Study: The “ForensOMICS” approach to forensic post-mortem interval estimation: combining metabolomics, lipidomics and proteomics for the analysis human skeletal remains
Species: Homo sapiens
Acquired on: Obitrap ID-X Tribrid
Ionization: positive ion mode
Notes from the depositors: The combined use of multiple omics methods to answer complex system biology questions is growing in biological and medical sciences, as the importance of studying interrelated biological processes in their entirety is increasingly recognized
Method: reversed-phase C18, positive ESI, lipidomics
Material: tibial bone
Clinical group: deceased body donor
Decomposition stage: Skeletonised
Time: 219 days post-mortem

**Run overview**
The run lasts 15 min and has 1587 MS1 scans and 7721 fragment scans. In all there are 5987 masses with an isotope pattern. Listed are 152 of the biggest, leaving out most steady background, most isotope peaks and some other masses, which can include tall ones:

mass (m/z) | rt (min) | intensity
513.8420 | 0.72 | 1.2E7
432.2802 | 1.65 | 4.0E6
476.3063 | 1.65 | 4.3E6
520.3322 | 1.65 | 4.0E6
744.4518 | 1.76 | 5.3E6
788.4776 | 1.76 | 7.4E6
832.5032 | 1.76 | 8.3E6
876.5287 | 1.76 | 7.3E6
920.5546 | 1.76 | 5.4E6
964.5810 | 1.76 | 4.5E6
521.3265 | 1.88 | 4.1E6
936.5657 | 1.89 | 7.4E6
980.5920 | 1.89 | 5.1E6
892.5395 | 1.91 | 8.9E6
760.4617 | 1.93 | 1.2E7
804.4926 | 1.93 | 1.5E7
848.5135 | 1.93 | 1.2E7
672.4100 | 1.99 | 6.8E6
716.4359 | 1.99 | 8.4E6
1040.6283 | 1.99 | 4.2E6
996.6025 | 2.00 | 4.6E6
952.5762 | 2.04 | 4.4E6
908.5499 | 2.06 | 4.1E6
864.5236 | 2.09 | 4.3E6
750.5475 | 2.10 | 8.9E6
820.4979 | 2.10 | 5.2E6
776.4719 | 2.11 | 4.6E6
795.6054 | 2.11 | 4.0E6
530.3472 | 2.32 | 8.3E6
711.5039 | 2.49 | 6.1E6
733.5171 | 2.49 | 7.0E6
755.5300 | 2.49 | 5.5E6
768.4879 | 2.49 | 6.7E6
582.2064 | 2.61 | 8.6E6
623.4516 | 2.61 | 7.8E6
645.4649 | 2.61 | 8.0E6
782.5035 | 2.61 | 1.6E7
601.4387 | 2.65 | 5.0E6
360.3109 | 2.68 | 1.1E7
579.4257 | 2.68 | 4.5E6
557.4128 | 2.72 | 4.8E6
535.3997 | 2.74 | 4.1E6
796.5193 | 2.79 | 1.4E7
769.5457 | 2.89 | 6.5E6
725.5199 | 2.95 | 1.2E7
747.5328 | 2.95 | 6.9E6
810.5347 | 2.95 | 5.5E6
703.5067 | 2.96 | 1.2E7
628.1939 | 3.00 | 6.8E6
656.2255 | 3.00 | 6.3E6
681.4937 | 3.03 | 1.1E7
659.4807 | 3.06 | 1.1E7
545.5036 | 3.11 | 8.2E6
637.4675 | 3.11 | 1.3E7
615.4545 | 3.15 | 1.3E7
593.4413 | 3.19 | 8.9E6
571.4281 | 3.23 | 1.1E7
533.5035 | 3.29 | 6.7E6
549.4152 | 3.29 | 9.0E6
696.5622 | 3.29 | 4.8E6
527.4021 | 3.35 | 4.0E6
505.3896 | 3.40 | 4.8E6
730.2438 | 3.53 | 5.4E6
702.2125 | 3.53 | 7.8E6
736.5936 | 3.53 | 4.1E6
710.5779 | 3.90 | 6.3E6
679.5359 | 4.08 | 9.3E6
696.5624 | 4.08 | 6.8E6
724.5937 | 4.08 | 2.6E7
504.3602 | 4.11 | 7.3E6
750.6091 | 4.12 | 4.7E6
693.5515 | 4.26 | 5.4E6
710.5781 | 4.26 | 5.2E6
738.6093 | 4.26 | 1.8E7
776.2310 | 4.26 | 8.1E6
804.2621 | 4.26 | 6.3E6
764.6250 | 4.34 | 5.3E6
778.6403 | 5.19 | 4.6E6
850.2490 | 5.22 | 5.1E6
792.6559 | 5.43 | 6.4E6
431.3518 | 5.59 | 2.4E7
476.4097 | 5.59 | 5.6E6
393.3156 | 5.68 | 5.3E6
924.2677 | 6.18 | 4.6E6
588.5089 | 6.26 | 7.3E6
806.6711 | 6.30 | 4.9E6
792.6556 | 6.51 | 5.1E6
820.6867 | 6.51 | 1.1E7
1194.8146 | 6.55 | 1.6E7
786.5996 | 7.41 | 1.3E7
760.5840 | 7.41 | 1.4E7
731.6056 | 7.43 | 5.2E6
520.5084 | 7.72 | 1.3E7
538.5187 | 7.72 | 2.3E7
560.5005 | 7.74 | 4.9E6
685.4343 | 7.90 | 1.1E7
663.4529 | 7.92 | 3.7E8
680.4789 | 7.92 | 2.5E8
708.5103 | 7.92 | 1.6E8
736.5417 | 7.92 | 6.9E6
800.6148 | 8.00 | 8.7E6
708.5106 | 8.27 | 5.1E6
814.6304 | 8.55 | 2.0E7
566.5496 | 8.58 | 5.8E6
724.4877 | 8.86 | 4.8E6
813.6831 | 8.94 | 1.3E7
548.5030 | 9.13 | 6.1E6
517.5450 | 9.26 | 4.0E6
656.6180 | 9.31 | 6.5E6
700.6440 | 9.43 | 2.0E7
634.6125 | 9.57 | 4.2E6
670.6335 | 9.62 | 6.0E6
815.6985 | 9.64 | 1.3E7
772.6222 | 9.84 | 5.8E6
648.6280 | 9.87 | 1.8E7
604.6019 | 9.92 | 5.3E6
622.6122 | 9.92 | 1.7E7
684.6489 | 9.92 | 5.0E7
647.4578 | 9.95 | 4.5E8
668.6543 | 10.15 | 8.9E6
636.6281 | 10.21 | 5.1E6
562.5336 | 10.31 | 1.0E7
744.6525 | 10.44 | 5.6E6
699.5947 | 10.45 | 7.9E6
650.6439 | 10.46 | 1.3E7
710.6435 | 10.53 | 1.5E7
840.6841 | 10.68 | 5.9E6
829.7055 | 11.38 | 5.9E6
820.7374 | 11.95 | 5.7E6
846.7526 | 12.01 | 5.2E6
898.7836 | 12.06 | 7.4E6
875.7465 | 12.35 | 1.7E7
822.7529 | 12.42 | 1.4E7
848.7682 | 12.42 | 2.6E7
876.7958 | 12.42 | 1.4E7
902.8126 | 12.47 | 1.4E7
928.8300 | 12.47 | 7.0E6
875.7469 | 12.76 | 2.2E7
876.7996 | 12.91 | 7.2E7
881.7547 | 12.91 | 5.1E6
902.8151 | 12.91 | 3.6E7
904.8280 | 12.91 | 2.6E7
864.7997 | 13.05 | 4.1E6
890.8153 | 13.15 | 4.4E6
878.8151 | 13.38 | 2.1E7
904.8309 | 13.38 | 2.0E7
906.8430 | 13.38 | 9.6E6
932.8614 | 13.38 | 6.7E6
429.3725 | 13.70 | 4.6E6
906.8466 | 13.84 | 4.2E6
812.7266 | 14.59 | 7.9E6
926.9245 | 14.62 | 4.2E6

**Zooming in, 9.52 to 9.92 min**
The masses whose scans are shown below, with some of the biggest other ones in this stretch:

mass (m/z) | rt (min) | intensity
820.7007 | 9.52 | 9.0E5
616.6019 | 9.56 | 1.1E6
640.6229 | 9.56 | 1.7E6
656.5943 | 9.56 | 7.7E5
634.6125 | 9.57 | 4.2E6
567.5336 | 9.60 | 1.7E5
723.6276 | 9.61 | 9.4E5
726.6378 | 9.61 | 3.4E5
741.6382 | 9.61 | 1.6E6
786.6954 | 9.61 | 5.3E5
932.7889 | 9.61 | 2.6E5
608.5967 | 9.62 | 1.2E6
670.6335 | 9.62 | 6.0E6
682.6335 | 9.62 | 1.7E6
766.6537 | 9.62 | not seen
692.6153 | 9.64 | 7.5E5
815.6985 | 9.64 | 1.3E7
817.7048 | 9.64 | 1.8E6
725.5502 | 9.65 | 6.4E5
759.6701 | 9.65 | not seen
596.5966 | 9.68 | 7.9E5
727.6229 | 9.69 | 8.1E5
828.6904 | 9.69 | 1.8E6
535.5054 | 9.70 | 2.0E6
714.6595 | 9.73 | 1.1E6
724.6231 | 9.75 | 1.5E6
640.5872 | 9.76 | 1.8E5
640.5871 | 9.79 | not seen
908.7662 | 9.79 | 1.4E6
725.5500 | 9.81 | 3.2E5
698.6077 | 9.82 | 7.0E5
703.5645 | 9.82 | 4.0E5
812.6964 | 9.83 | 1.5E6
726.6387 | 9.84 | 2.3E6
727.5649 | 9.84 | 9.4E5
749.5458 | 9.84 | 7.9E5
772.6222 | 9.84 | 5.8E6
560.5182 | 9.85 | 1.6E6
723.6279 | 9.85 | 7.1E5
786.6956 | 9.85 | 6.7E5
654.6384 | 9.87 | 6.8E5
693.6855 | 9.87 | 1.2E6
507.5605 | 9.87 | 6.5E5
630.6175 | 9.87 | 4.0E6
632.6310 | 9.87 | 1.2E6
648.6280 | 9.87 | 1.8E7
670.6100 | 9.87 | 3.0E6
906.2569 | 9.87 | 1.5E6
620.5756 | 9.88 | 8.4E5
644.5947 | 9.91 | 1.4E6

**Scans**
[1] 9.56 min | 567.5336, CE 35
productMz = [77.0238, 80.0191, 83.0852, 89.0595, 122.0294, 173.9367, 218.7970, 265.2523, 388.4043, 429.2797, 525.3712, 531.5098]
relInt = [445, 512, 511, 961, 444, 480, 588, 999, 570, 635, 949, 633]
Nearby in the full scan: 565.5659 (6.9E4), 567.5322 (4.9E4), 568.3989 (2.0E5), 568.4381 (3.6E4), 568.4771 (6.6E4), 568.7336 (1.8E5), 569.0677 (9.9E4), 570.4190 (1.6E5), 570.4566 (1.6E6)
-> Ion formula probably C36H71O4+.

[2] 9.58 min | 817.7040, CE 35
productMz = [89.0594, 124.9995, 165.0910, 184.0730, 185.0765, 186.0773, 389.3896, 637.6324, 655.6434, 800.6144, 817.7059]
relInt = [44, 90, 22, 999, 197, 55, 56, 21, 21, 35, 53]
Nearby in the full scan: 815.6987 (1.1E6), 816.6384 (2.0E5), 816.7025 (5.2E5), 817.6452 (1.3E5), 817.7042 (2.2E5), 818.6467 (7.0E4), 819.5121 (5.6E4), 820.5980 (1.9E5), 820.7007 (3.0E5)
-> Likely the lipid SM 42:1;O2 (C47H95N2O6P, [M+H]+). What was isolated is the M+2 isotope of that ion. Estimated probability 0.77.

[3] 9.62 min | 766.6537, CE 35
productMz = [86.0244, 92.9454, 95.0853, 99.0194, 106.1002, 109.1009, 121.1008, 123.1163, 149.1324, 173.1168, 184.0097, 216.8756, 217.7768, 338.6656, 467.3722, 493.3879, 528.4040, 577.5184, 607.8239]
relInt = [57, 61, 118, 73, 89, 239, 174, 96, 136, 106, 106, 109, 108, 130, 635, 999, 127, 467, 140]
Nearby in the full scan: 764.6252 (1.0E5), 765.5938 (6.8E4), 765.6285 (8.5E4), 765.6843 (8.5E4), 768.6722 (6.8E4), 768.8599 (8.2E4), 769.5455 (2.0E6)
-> Ion formula probably C46H88NO7+.
Fragment ions:
  95.0853 C7H11+
  109.1009 C8H13+
  121.1008 C9H13+
  123.1163 C9H15+
  149.1324 C11H17+
  173.1168 C9H17O3+
  467.3722 C28H51O5+
  493.3879 C30H53O5+
  577.5184 C37H69O4+

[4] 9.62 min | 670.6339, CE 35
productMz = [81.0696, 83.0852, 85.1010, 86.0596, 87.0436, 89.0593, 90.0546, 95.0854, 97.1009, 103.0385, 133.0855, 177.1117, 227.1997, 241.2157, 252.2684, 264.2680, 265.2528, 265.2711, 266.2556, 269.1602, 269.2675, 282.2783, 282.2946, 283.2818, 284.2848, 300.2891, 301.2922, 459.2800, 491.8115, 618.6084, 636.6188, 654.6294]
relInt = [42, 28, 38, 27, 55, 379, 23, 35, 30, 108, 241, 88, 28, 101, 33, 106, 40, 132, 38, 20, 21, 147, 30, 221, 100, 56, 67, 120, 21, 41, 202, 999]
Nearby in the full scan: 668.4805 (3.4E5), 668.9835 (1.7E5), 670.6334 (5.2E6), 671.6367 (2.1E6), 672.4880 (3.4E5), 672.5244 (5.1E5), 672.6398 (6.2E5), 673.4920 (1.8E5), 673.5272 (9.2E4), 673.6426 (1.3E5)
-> The ion is C41H84NO5+. A better scan would help confirm this. Some main peaks are unassigned, so the spectrum may be mixed.

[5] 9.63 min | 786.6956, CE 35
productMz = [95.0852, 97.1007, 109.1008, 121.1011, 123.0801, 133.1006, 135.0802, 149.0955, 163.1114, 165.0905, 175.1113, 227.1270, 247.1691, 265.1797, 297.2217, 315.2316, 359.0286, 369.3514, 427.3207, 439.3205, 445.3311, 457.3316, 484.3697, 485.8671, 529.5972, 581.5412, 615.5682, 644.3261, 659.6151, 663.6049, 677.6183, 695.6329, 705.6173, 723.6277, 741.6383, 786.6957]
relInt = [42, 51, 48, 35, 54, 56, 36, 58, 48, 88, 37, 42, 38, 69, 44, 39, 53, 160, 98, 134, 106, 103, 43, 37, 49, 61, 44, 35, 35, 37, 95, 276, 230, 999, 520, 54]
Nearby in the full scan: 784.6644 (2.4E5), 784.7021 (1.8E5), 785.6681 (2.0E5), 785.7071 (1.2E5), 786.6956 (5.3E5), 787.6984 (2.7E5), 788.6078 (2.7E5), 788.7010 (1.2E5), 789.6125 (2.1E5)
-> Likely formula C50H88O5 ([M+NH4]+, ion C50H92NO5+). Estimated probability 0.70.
Fragment ions:
  95.0852 C7H11+
  97.1007 C7H13+
  109.1008 C8H13+
  123.0801 C8H11O+
  149.0955 C10H13O+
  163.1114 C11H15O+
  165.0905 C10H13O2+
  227.1270 C12H19O4+
  265.1797 C16H25O3+
  369.3514 C27H45+
  427.3207 C28H43O3+
  445.3311 C28H45O4+
  615.5682 C41H75O3+
  695.6329 C47H83O3+
  705.6173 C48H81O3+
  723.6277 C48H83O4+
  741.6383 C48H85O5+
  786.6957 C50H92NO5+ precursor

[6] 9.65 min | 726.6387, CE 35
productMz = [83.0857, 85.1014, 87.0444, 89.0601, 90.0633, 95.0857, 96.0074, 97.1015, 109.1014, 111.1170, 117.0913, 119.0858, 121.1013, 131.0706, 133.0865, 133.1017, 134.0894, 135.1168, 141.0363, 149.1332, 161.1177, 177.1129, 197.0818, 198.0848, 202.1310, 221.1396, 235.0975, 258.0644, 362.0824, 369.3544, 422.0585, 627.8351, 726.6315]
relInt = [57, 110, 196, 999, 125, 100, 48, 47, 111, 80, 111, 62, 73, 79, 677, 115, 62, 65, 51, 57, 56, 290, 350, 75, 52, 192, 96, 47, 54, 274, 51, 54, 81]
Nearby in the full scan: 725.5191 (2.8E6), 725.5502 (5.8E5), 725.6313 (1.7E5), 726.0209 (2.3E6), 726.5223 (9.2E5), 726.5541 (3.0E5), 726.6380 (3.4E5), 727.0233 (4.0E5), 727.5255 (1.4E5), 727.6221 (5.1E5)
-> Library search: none. No confident formula. Low-mass fragments fit 135.1168 C10H15+, 121.1013 C9H13+, 119.0858 C9H11+, 117.0913 C6H13O2+, 111.1170 C8H15+, 109.1014 C8H13+, 95.0857 C7H11+, 89.0601 C4H9O2+, 87.0444 C4H7O2+, 85.1014 C6H13+, 83.0857 C6H11+. The spectrum may be mixed.

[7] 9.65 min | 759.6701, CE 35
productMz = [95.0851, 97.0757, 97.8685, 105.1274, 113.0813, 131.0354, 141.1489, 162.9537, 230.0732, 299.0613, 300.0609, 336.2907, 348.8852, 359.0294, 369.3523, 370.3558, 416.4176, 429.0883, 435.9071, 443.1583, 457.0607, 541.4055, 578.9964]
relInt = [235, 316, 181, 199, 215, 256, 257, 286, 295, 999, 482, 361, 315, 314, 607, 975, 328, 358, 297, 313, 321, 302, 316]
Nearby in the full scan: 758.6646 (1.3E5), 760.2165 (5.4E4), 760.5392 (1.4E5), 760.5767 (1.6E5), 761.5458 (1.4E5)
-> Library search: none. No confident formula. Low-mass fragments fit 113.0813 C4H9N4+, 97.0757 C5H9N2+, 95.0851 C7H11+.

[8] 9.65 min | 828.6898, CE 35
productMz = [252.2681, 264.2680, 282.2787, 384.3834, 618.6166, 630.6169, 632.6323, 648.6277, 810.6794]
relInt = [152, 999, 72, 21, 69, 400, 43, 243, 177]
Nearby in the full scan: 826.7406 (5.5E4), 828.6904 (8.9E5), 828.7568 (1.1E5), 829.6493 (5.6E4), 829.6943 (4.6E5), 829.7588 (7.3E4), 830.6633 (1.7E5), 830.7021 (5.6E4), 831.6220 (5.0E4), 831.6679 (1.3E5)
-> Likely formula C48H93NO9 ([M+H]+, ion C48H94NO9+). Estimated probability 0.95. Class: Sphingolipids.
Fragment ions:
  252.2681 C17H34N+
  264.2680 C18H34N+
  282.2787 C18H36NO+
  618.6166 C41H80NO2+
  630.6169 C42H80NO2+
  632.6323 C42H82NO2+
  648.6277 C42H82NO3+
  810.6794 C48H92NO8+

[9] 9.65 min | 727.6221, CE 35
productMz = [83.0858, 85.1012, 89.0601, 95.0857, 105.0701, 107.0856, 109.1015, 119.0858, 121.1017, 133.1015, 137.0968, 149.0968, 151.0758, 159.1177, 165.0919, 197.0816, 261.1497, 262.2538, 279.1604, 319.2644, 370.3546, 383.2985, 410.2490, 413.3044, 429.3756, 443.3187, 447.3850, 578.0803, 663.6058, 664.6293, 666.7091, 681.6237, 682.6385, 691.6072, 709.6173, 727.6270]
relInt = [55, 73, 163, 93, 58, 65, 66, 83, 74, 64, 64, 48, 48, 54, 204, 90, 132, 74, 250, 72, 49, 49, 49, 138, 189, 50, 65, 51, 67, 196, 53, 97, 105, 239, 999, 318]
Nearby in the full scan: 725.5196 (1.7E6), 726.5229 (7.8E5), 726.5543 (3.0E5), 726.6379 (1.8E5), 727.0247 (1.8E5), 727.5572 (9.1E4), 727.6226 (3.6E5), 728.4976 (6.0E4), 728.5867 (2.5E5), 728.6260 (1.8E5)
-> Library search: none. No confident formula. Low-mass fragments fit 119.0858 C9H11+, 109.1015 C8H13+, 107.0856 C8H11+, 105.0701 C8H9+, 95.0857 C7H11+, 89.0601 C4H9O2+, 85.1012 C6H13+, 83.0858 C6H11+.

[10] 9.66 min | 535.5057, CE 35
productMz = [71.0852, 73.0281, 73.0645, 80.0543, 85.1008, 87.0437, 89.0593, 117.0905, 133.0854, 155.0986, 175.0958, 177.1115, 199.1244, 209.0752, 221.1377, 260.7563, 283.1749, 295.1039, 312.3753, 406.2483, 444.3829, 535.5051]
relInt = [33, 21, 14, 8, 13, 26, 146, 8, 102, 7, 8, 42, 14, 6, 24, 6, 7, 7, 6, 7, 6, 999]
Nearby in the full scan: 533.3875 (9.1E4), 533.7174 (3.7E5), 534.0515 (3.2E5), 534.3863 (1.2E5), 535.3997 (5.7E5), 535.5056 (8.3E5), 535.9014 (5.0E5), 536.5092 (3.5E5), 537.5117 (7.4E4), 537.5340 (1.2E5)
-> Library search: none. No confident formula. Low-mass fragments fit 117.0905 C6H13O2+, 89.0593 C4H9O2+, 87.0437 C4H7O2+, 85.1008 C6H13+, 73.0645 C4H9O+, 73.0281 C3H5O2+, 71.0852 C5H11+. The spectrum may be mixed.

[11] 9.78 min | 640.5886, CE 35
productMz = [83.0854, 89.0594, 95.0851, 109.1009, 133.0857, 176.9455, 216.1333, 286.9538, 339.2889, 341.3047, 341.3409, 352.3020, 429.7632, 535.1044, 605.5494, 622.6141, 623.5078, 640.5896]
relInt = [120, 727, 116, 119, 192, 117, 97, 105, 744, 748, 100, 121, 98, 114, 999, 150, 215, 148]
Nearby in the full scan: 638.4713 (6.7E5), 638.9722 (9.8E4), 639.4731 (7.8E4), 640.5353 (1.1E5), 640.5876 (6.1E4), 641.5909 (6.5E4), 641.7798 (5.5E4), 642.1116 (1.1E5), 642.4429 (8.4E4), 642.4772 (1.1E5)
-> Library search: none. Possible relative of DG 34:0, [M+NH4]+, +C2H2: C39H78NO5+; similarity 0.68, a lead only. No confident formula. Losses from the precursor: H2O + NH3 to 605.5494. Low-mass fragments fit 109.1009 C8H13+, 95.0851 C7H11+, 89.0594 C4H9O2+, 83.0854 C6H11+. The spectrum may be mixed.

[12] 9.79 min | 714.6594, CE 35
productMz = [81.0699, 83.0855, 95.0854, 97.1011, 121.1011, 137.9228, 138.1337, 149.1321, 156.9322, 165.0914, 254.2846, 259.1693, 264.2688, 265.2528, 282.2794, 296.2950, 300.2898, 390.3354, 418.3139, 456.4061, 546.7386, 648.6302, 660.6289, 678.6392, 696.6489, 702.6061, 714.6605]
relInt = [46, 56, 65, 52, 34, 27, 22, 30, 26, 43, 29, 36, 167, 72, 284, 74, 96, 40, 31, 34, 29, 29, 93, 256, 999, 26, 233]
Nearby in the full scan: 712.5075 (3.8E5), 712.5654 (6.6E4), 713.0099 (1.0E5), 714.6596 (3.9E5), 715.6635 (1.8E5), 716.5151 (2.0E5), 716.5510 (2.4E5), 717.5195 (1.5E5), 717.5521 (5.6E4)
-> A weak lead: Cer 43:0;O5, C43H87NO6, [M+H]+. Estimated probability 0.56.
Fragment ions:
  81.0699 C6H9+
  83.0855 C6H11+
  95.0854 C7H11+
  97.1011 C7H13+
  165.0914 C10H13O2+
  264.2688 C18H34N+
  265.2528 C18H33O+
  282.2794 C18H36NO+
  296.2950 C19H38NO+
  300.2898 C18H38NO2+
  660.6289 C43H82NO3+
  678.6392 C43H84NO4+
  696.6489 C43H86NO5+
  714.6605 C43H88NO6+ precursor

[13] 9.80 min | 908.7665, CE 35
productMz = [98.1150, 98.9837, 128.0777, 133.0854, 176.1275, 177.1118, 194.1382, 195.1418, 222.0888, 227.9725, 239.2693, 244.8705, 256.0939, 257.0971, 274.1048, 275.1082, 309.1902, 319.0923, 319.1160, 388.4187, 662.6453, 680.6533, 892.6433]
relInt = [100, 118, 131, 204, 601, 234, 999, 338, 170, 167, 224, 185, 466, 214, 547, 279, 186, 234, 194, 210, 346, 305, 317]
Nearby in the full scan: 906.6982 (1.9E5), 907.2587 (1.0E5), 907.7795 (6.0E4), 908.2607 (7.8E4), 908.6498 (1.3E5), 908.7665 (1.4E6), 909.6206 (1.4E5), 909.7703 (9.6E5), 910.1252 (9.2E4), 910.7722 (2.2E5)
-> Ion formula probably C58H102NO6+. Estimated probability 0.54.
Fragment ions:
  176.1275 C8H18NO3+
  194.1382 C8H20NO4+
  222.0888 C12H14O4+•
  256.0939 C12H16O6+•
  319.1160 C17H19O6+
  662.6453 C43H84NO3+
  680.6533 C43H86NO4+

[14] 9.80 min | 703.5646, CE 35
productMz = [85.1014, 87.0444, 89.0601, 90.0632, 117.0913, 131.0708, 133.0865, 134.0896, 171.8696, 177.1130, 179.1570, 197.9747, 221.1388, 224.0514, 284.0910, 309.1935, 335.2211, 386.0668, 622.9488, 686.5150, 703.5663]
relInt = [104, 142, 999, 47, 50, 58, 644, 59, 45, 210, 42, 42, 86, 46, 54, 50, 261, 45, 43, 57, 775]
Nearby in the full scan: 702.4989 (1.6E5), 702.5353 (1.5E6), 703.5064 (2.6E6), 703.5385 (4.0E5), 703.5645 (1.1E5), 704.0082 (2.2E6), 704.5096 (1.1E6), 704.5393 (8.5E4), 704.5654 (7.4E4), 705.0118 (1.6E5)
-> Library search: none. No confident formula. Low-mass fragments fit 117.0913 C6H13O2+, 89.0601 C4H9O2+, 87.0444 C4H7O2+, 85.1014 C6H13+. The spectrum may be mixed.

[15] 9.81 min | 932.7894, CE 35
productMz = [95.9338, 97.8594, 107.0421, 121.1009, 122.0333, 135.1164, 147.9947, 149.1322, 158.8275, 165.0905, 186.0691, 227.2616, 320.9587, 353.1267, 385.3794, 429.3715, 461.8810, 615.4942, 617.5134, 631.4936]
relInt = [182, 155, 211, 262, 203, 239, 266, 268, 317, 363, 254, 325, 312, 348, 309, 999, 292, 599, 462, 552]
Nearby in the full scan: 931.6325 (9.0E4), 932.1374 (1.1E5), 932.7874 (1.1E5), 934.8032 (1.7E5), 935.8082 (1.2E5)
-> Ion formula probably C57H106NO8+.
Fragment ions:
  121.1009 C9H13+
  135.1164 C10H15+
  149.1322 C11H17+
  165.0905 C10H13O2+
  429.3715 C29H49O2+
  615.4942 C39H67O5+
  617.5134 C39H69O5+
  631.4936 C39H67O6+

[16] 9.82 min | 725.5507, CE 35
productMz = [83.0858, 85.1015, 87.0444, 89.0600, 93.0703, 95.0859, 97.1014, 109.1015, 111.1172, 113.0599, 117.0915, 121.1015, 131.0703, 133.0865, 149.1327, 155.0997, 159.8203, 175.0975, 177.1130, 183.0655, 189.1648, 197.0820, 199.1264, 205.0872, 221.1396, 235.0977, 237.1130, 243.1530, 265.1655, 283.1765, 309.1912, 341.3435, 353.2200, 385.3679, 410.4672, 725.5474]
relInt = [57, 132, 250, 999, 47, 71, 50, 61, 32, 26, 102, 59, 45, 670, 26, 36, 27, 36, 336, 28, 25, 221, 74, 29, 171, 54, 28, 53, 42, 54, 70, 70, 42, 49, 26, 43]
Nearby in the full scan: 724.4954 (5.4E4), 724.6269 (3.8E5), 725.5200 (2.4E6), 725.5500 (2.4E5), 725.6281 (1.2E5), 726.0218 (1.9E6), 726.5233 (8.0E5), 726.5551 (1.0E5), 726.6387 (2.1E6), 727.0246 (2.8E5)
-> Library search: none. No confident formula. Low-mass fragments fit 97.1014 C7H13+, 95.0859 C7H11+, 89.0600 C4H9O2+, 87.0444 C4H7O2+, 85.1015 C6H13+, 83.0858 C6H11+. The spectrum may be mixed.

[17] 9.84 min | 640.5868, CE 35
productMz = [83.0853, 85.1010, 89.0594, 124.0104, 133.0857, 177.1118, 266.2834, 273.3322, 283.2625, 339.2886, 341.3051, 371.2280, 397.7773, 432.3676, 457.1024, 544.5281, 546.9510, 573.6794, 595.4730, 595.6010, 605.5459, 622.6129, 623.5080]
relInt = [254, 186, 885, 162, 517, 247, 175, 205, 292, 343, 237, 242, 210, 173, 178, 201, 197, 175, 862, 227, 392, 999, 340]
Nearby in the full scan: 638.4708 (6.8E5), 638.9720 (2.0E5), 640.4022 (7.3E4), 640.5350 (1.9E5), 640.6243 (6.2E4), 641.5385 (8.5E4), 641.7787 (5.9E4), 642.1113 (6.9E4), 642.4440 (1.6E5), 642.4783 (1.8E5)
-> Ion formula probably C39H78NO5+.

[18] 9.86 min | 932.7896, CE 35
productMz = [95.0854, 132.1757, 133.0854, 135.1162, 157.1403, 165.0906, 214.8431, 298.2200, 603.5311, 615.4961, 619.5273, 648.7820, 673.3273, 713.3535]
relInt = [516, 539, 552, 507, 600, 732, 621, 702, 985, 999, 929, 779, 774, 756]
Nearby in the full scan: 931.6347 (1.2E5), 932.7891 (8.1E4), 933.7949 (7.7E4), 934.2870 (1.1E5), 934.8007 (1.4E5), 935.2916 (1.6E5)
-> Ion formula probably C57H106NO8+.
Fragment ions:
  95.0854 C7H11+
  135.1162 C10H15+
  165.0906 C10H13O2+
  603.5311 C39H71O4+
  615.4961 C39H67O5+
  619.5273 C39H71O5+

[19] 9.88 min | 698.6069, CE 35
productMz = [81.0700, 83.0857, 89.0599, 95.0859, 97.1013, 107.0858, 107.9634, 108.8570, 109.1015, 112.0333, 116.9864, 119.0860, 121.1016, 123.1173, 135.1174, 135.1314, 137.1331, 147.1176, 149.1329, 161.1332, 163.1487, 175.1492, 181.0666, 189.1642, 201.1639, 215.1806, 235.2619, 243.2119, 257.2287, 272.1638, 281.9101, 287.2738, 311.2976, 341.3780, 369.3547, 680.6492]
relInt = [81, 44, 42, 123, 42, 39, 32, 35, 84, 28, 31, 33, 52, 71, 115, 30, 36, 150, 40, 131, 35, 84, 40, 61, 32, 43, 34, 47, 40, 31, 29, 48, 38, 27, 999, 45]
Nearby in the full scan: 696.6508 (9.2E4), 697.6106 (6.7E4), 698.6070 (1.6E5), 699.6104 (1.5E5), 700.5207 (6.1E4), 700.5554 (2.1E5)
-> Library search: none. No confident formula. Low-mass fragments fit 109.1015 C8H13+, 95.0859 C7H11+, 81.0700 C6H9+.

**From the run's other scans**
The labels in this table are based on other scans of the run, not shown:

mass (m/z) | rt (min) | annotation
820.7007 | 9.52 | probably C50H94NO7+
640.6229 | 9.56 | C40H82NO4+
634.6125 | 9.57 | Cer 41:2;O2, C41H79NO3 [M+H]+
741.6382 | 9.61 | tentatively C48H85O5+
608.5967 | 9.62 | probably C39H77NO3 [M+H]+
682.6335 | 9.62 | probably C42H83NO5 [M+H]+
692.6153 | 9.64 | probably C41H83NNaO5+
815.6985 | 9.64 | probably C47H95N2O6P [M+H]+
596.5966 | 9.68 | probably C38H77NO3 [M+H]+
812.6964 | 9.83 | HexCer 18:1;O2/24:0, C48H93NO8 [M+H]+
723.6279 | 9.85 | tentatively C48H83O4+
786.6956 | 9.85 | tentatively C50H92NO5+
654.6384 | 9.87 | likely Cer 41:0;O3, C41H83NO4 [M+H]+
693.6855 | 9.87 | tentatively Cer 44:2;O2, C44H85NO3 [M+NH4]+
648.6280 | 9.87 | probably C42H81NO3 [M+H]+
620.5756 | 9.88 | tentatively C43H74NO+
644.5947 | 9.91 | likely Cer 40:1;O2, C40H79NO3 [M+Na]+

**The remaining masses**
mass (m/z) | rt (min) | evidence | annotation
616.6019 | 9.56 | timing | probably [M+H-H2O]+ of the molecule that gives 634.6125 (Cer 41:2;O2)
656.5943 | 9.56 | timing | probably [M+Na]+ of the molecule that gives 634.6125 (Cer 41:2;O2)
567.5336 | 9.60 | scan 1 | tentatively C36H71O4+
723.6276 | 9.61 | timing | probably an in-source fragment of the molecule that gives 786.6954 (C50H88O5)
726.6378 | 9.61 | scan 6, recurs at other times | unlabelled (perhaps background, or a peak's tail)
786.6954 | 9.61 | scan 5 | probably C50H88O5 [M+NH4]+
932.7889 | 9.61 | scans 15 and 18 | tentatively C57H106NO8+
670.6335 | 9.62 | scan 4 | probably C41H84NO5+ (the spectrum may be mixed)
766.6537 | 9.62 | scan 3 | tentatively C46H88NO7+ (not in the survey scan, so doubtful)
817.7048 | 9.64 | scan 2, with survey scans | probably an isotope peak of 815.6985
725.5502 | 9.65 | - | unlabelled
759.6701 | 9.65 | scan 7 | unlabelled
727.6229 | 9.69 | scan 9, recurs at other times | unlabelled (perhaps background, or a peak's tail)
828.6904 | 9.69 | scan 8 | probably C48H93NO9 [M+H]+
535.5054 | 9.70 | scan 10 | unlabelled
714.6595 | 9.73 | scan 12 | tentatively Cer 43:0;O5, C43H87NO6 [M+H]+
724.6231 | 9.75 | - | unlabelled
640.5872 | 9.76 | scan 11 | unlabelled
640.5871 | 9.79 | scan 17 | tentatively C39H78NO5+ (not in the survey scan, so doubtful)
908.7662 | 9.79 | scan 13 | tentatively C58H102NO6+
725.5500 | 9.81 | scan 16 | unlabelled
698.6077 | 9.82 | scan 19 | unlabelled
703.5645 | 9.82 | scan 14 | unlabelled
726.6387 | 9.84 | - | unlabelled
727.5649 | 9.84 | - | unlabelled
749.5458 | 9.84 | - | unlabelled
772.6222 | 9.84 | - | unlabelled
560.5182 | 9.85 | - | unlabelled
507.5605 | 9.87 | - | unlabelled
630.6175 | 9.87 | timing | probably [M+H-H2O]+ of the molecule that gives 648.6280 (C42H81NO3)
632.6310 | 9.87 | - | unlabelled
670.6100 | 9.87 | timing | probably [M+Na]+ of the molecule that gives 648.6280 (C42H81NO3)
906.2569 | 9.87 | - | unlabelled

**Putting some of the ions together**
- At 9.57 min, 3 masses probably come from one molecule, Cer 41:2;O2 (C41H79NO3): 634.6125 [M+H]+, 656.5943 [M+Na]+ and 616.6019 [M+H-H2O]+.
- At 9.61 min, 2 masses probably come from one molecule, C50H88O5: 786.6954 [M+NH4]+ and 723.6276 fragment.
- At 9.87 min, 3 masses probably come from one molecule, C42H81NO3: 648.6280 [M+H]+, 670.6100 [M+Na]+ and 630.6175 [M+H-H2O]+.